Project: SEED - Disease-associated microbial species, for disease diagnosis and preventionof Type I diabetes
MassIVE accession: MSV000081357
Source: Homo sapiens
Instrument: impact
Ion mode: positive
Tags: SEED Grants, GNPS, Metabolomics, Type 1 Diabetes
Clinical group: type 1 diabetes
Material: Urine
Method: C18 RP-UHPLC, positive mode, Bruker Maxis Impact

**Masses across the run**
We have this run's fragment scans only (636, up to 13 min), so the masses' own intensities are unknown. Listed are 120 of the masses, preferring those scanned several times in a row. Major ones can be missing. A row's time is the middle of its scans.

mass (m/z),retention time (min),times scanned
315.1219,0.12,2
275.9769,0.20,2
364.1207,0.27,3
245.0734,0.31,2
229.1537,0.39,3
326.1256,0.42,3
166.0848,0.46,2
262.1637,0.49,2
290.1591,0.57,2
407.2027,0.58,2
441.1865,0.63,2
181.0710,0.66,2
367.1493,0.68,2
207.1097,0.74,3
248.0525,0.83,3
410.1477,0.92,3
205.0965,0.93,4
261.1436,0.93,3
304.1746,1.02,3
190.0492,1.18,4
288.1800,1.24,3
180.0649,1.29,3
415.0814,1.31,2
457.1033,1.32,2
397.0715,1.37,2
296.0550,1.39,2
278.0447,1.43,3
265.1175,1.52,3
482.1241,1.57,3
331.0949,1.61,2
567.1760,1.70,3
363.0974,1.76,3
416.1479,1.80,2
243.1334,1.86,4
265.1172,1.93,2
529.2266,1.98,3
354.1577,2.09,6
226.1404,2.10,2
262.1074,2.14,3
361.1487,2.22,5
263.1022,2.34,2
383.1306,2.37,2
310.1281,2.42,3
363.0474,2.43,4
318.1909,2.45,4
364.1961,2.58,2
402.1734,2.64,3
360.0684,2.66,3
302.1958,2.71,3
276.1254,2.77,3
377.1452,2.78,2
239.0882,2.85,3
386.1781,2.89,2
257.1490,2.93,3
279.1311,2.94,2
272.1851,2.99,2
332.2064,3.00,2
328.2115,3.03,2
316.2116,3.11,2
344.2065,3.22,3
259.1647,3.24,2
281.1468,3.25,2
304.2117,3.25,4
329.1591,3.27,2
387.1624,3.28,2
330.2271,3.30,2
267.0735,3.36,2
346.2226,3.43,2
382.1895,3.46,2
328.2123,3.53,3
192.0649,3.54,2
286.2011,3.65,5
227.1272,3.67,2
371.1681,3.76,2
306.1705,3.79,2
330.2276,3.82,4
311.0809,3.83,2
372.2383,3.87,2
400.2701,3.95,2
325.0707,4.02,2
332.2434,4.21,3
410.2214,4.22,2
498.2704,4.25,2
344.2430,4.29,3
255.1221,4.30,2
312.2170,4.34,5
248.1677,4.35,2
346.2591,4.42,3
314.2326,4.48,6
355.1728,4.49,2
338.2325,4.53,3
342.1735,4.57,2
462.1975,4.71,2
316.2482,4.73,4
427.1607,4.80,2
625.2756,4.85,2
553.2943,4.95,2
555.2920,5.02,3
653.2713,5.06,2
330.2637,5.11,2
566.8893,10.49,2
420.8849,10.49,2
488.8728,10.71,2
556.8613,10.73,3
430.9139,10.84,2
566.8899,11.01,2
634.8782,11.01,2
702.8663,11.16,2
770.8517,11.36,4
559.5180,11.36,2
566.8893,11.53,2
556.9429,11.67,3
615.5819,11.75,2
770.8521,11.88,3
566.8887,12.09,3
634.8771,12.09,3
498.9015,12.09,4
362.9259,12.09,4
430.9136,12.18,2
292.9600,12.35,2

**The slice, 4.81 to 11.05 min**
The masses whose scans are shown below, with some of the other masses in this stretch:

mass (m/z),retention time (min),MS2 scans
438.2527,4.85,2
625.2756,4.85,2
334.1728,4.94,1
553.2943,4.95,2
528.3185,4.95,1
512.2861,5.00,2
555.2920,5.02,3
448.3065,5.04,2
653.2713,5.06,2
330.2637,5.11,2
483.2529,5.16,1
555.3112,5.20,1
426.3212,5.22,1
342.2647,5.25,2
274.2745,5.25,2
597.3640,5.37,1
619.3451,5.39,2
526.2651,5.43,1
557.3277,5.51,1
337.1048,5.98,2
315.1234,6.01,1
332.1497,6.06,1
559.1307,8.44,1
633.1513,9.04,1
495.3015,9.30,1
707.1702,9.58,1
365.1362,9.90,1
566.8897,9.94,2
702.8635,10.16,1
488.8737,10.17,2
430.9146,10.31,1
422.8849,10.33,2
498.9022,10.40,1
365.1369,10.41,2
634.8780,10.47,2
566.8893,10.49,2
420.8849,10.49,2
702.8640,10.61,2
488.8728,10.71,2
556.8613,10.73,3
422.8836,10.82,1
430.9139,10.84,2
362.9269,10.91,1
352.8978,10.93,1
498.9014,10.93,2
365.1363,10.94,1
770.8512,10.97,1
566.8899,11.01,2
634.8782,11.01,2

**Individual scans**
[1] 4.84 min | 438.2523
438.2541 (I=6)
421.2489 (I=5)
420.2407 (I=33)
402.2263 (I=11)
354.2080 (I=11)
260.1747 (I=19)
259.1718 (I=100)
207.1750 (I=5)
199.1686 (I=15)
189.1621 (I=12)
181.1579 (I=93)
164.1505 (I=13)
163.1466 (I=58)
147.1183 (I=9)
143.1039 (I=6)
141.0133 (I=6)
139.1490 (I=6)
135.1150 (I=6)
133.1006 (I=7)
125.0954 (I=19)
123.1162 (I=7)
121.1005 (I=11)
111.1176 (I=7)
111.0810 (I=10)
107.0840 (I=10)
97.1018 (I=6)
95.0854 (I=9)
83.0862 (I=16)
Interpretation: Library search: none. Formula candidates: C26H33FN3O2+ 0.11. Losses from the precursor: H2O to 420.2407. Fragments with one fitting formula: 133.1006 C10H13+, 123.1162 C9H15+, 121.1005 C9H13+, 111.1176 C8H15+, 111.0810 C7H11O+, 97.1018 C7H13+, 95.0854 C7H11+, 83.0862 C6H11+.

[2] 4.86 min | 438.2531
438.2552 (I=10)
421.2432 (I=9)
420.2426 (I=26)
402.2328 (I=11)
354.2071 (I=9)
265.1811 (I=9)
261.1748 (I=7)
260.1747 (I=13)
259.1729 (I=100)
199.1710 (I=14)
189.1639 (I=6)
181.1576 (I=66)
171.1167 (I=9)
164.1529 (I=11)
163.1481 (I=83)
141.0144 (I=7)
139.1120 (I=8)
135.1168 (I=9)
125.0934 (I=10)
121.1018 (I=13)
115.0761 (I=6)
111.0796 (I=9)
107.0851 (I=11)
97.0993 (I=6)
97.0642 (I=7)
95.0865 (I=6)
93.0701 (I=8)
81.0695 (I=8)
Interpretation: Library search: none. Formula candidates: C26H33FN3O2+ 0.15; C20H40NO7S+ 0.09. Losses from the precursor: H2O to 420.2426, 2 H2O to 402.2328. Fragments with one fitting formula: 171.1167 C13H15+, 163.1481 C12H19+, 139.1120 C9H15O+, 135.1168 C10H15+, 121.1018 C9H13+, 115.0761 C6H11O2+, 107.0851 C8H11+, 95.0865 C7H11+, 93.0701 C7H9+, 81.0695 C6H9+.

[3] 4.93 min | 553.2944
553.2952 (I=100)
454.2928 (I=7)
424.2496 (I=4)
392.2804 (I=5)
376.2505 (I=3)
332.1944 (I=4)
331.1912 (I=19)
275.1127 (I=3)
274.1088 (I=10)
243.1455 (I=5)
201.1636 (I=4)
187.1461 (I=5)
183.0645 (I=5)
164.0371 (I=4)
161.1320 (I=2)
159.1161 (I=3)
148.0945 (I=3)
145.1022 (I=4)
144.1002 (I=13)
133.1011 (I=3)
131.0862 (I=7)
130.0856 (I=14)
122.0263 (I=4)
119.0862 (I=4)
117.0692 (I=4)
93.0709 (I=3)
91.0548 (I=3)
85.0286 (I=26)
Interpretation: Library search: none. Formula: undetermined. Losses from the precursor: C5H7NO3 to 424.2496. Fragments with one fitting formula: 161.1320 C12H17+, 159.1161 C12H15+, 133.1011 C10H13+, 119.0862 C9H11+, 117.0692 C9H9+, 91.0548 C7H7+, 85.0286 C4H5O2+.

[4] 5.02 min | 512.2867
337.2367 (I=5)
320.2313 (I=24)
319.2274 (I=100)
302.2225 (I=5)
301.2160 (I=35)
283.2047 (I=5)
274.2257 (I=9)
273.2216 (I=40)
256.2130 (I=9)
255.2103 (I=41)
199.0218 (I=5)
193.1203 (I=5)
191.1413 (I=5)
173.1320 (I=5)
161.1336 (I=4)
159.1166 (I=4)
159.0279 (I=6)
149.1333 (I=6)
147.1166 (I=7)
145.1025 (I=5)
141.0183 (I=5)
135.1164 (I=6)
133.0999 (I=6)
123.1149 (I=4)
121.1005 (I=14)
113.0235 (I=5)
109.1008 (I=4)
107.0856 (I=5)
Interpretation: Likely formula C26H38O9 ([M+NH4]+, ion C26H42NO9+).
Peaks:
- m/z 107.0856 C8H11+
- m/z 113.0235 C5H5O3+
- m/z 121.1005 C9H13+
- m/z 133.0999 C10H13+
- m/z 135.1164 C10H15+
- m/z 141.0183 C6H5O4+
- m/z 147.1166 C11H15+
- m/z 149.1333 C11H17+
- m/z 159.0279 C6H7O5+
- m/z 173.1320 C13H17+
- m/z 191.1413 C13H19O+
- m/z 199.0218 C8H7O6+
- m/z 255.2103 C19H27+
- m/z 273.2216 C19H29O+
- m/z 283.2047 C20H27O+
- m/z 301.2160 C20H29O2+
- m/z 319.2274 C20H31O3+
- m/z 337.2367 C20H33O4+

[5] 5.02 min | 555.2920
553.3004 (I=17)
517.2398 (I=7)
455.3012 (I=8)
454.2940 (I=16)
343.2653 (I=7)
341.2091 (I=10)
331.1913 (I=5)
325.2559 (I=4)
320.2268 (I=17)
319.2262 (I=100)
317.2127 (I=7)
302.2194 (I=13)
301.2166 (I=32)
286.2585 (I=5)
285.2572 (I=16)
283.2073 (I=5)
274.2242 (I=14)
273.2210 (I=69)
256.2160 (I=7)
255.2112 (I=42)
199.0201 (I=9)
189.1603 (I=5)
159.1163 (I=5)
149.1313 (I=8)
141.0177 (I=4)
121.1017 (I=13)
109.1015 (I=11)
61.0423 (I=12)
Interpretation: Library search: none. Formula: undetermined. Fragments with one fitting formula: 159.1163 C12H15+, 121.1017 C9H13+, 109.1015 C8H13+.

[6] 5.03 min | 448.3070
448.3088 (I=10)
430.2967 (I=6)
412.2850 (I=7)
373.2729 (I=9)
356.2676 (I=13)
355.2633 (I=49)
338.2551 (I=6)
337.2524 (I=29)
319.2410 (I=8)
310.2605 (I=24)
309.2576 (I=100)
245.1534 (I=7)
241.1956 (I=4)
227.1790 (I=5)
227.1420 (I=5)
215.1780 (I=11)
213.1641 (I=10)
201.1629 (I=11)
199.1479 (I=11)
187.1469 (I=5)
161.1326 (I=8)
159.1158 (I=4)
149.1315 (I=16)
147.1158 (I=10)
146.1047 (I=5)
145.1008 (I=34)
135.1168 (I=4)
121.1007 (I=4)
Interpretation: The ion is C26H42NO5+. Likely class: Steroids and steroid derivatives.
Peaks:
- m/z 121.1007 C9H13+
- m/z 135.1168 C10H15+
- m/z 145.1008 C11H13+
- m/z 147.1158 C11H15+
- m/z 149.1315 C11H17+
- m/z 159.1158 C12H15+
- m/z 161.1326 C12H17+
- m/z 187.1469 C14H19+
- m/z 199.1479 C15H19+
- m/z 201.1629 C15H21+
- m/z 213.1641 C16H21+
- m/z 215.1780 C16H23+
- m/z 227.1420 C16H19O+
- m/z 227.1790 C17H23+
- m/z 241.1956 C18H25+
- m/z 245.1534 C16H21O2+
- m/z 309.2576 C23H33+
- m/z 319.2410 C24H31+
- m/z 337.2524 C24H33O+
- m/z 355.2633 C24H35O2+ (C2H7NO3 lost)
- m/z 373.2729 C24H37O3+ (C2H5NO2 lost)
- m/z 412.2850 C26H38NO3+ (2 H2O lost)
- m/z 430.2967 C26H40NO4+ (H2O lost)
- m/z 448.3088 C26H42NO5+ precursor

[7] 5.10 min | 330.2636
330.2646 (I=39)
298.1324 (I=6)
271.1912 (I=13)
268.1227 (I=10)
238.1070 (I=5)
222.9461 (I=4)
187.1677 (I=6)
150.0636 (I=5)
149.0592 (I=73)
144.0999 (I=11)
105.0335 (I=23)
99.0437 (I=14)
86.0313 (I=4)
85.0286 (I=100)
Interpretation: The ion is C18H36NO4+. Likely class: Fatty Acyls.
Peaks:
- m/z 85.0286 C4H5O2+
- m/z 99.0437 C5H7O2+
- m/z 105.0335 C7H5O+
- m/z 149.0592 C9H9O2+
- m/z 187.1677 C11H23O2+
- m/z 271.1912 C15H27O4+ (C3H9N lost)
- m/z 330.2646 C18H36NO4+ precursor

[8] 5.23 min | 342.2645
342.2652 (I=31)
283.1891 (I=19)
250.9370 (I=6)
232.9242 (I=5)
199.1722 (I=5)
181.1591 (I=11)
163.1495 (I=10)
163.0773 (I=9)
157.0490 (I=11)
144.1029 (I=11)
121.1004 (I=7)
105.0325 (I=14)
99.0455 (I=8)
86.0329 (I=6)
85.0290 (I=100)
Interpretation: Level 3: CAR 12:1 | C19H35NO4 | [M+H]+.
Peaks:
- m/z 85.0290 C4H5O2+
- m/z 105.0325 C7H5O+
- m/z 121.1004 C9H13+
- m/z 157.0490 C7H9O4+
- m/z 181.1591 C12H21O+
- m/z 283.1891 C16H27O4+ (C3H9N lost)
- m/z 342.2652 C19H36NO4+ precursor

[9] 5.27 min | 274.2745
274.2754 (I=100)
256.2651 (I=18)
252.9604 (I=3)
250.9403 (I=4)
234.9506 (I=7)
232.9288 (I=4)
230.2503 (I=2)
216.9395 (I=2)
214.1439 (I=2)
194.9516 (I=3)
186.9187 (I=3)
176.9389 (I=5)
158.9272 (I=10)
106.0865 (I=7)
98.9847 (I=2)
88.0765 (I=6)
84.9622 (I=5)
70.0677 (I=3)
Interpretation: The ion is C16H36NO2+.

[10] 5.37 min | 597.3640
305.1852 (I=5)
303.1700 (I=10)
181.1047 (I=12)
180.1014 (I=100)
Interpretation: Likely Stercobilinogen, CCC1C(=O)NC(Cc2[nH]c(Cc3[nH]c(CC4NC(=O)C(C)C4CC)c(C)c3CCC(=O)O)c(CCC(=O)O)c2C)C1C (C33H48N4O6, [M+H]+). Likely class: Tetrapyrroles and derivatives.
Peaks:
- m/z 180.1014 C10H14NO2+
- m/z 303.1700 C17H23N2O3+
- m/z 305.1852 C17H25N2O3+
Possible structures for C33H48N4O6 [M+H]+ (probability):
- Stercobilinogen, CCC1C(=O)NC(Cc2[nH]c(Cc3[nH]c(CC4NC(=O)C(C)C4CC)c(C)c3CCC(=O)O)c(CCC(=O)O)c2C)C1C (0.70)
- other (0.30)

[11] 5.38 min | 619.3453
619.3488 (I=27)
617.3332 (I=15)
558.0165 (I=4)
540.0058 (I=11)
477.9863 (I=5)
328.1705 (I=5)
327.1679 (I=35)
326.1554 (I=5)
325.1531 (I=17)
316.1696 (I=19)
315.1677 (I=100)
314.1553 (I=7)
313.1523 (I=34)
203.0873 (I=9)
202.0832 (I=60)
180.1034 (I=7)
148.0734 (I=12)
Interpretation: Comes out with scan 10, and together they fit one molecule, C33H48N4O6, as [M+H]+ there and [M+Na]+ here. Tentatively Stercobilinogen, CCC1C(=O)NC(Cc2[nH]c(Cc3[nH]c(CC4NC(=O)C(C)C4CC)c(C)c3CCC(=O)O)c(CCC(=O)O)c2C)C1C (C33H48N4O6, [M+Na]+). Likely class: Tetrapyrroles and derivatives.
Peaks:
- m/z 148.0734 C7H11NNaO+
- m/z 619.3488 C33H48N4NaO6+ precursor
Possible structures for C33H48N4O6 [M+Na]+ (probability):
- Stercobilinogen, CCC1C(=O)NC(Cc2[nH]c(Cc3[nH]c(CC4NC(=O)C(C)C4CC)c(C)c3CCC(=O)O)c(CCC(=O)O)c2C)C1C (0.69)
- other (0.31)

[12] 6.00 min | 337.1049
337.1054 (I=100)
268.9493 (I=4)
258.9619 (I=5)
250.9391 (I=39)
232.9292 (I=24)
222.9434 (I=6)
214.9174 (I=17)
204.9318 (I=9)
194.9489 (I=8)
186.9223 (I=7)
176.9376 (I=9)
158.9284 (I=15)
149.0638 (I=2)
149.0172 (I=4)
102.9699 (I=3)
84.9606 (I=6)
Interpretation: Best ion formula, uncertain: C18H18NaO5+. A better scan would help confirm this.

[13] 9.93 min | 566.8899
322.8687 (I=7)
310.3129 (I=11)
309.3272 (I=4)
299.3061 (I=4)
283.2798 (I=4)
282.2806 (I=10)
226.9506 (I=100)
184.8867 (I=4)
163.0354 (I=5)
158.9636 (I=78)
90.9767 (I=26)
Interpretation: Likely salt cluster ion.

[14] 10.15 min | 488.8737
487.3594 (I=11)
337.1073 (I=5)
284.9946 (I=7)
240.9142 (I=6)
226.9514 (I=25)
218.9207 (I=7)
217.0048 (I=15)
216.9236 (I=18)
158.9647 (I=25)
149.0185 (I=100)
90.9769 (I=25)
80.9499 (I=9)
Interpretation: Likely inorganic or metal-containing ion. A better scan would help confirm this.

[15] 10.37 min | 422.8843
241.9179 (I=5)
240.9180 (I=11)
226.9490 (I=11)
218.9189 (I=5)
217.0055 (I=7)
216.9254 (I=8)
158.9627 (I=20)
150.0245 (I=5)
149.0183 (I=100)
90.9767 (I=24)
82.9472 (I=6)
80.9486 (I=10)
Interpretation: Likely inorganic or metal-containing ion.

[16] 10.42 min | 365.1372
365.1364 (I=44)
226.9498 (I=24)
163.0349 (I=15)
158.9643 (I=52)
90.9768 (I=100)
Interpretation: Best ion formula, uncertain: C20H22NaO5+. A better scan would help confirm this. Some main peaks are unassigned, so the spectrum may be mixed.

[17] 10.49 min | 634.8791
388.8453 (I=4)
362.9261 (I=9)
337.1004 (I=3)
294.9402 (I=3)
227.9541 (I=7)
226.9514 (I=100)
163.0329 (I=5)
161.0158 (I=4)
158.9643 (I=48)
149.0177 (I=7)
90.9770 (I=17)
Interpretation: Likely salt cluster ion.

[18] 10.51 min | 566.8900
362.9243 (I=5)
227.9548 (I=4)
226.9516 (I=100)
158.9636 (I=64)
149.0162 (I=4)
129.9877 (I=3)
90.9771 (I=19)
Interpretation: Likely salt cluster ion.

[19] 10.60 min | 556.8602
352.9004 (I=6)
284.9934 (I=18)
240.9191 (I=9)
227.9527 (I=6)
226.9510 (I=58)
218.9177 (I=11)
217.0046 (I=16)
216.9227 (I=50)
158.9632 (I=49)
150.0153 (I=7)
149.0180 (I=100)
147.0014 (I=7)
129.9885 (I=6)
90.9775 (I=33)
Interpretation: Likely inorganic or metal-containing ion.

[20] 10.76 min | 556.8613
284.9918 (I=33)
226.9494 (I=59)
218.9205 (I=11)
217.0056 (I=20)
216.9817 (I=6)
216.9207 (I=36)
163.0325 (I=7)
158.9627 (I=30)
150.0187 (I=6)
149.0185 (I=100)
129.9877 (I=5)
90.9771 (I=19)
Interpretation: Likely inorganic or metal-containing ion.

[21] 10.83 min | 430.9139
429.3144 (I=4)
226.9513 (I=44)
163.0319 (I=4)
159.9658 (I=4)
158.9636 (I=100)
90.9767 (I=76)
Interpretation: Likely salt cluster ion.

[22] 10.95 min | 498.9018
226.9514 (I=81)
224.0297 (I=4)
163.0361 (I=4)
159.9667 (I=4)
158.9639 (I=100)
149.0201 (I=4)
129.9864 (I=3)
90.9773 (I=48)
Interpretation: Likely salt cluster ion.

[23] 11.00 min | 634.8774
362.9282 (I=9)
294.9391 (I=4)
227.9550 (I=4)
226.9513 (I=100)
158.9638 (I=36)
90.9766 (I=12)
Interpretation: Likely salt cluster ion.

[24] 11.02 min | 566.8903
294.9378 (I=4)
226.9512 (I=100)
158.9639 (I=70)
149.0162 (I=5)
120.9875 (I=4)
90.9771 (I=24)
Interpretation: Likely salt cluster ion.

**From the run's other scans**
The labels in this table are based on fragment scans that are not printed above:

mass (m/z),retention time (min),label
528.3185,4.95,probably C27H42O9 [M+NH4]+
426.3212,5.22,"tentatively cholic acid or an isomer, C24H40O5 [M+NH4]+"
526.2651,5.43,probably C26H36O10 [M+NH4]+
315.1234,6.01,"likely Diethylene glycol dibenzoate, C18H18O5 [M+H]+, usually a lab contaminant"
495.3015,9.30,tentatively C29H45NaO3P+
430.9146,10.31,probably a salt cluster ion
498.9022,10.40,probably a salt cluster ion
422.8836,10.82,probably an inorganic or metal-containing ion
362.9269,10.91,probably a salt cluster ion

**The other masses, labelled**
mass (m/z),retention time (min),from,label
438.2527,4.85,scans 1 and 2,no label
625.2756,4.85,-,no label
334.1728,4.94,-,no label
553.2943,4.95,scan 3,no label
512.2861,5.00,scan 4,probably C26H38O9 [M+NH4]+
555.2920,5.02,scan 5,no label
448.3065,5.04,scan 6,C26H42NO5+
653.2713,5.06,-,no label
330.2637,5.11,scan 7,C18H36NO4+
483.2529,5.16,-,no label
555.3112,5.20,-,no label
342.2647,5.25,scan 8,"CAR 12:1, C19H35NO4 [M+H]+"
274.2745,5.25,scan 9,probably C16H36NO2+
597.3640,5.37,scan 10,"likely Stercobilinogen, C33H48N4O6 [M+H]+"
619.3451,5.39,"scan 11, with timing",probably [M+Na]+ of the molecule that gives 597.3640 (likely Stercobilinogen)
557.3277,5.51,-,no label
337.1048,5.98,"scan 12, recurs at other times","tentatively C18H18NaO5+ (perhaps background, or a peak's tail)"
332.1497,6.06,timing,"probably [M+NH4]+ of the molecule that gives 315.1234 (likely Diethylene glycol dibenzoate), usually a lab contaminant"
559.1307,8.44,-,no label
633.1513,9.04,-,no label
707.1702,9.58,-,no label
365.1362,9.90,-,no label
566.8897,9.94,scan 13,probably a salt cluster ion
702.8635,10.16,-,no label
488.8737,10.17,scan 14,probably an inorganic or metal-containing ion
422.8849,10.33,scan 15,probably an inorganic or metal-containing ion
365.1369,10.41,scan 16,tentatively C20H22NaO5+ (the spectrum may be mixed)
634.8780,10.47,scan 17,probably a salt cluster ion
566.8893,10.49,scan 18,probably a salt cluster ion
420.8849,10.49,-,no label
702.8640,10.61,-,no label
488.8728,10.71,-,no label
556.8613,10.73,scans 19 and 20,probably an inorganic or metal-containing ion
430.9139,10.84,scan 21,probably a salt cluster ion
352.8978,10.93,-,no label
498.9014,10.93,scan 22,probably a salt cluster ion
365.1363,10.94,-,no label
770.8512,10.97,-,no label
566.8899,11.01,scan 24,probably a salt cluster ion
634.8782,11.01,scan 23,probably a salt cluster ion

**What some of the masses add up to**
- At 5.37 min, 2 masses probably come from one molecule, likely Stercobilinogen (C33H48N4O6): 597.3640 [M+H]+ and 619.3451 [M+Na]+.
- At 6.01 min, 2 masses probably come from one molecule, likely Diethylene glycol dibenzoate (C18H18O5), usually a lab contaminant: 315.1234 [M+H]+ and 332.1497 [M+NH4]+.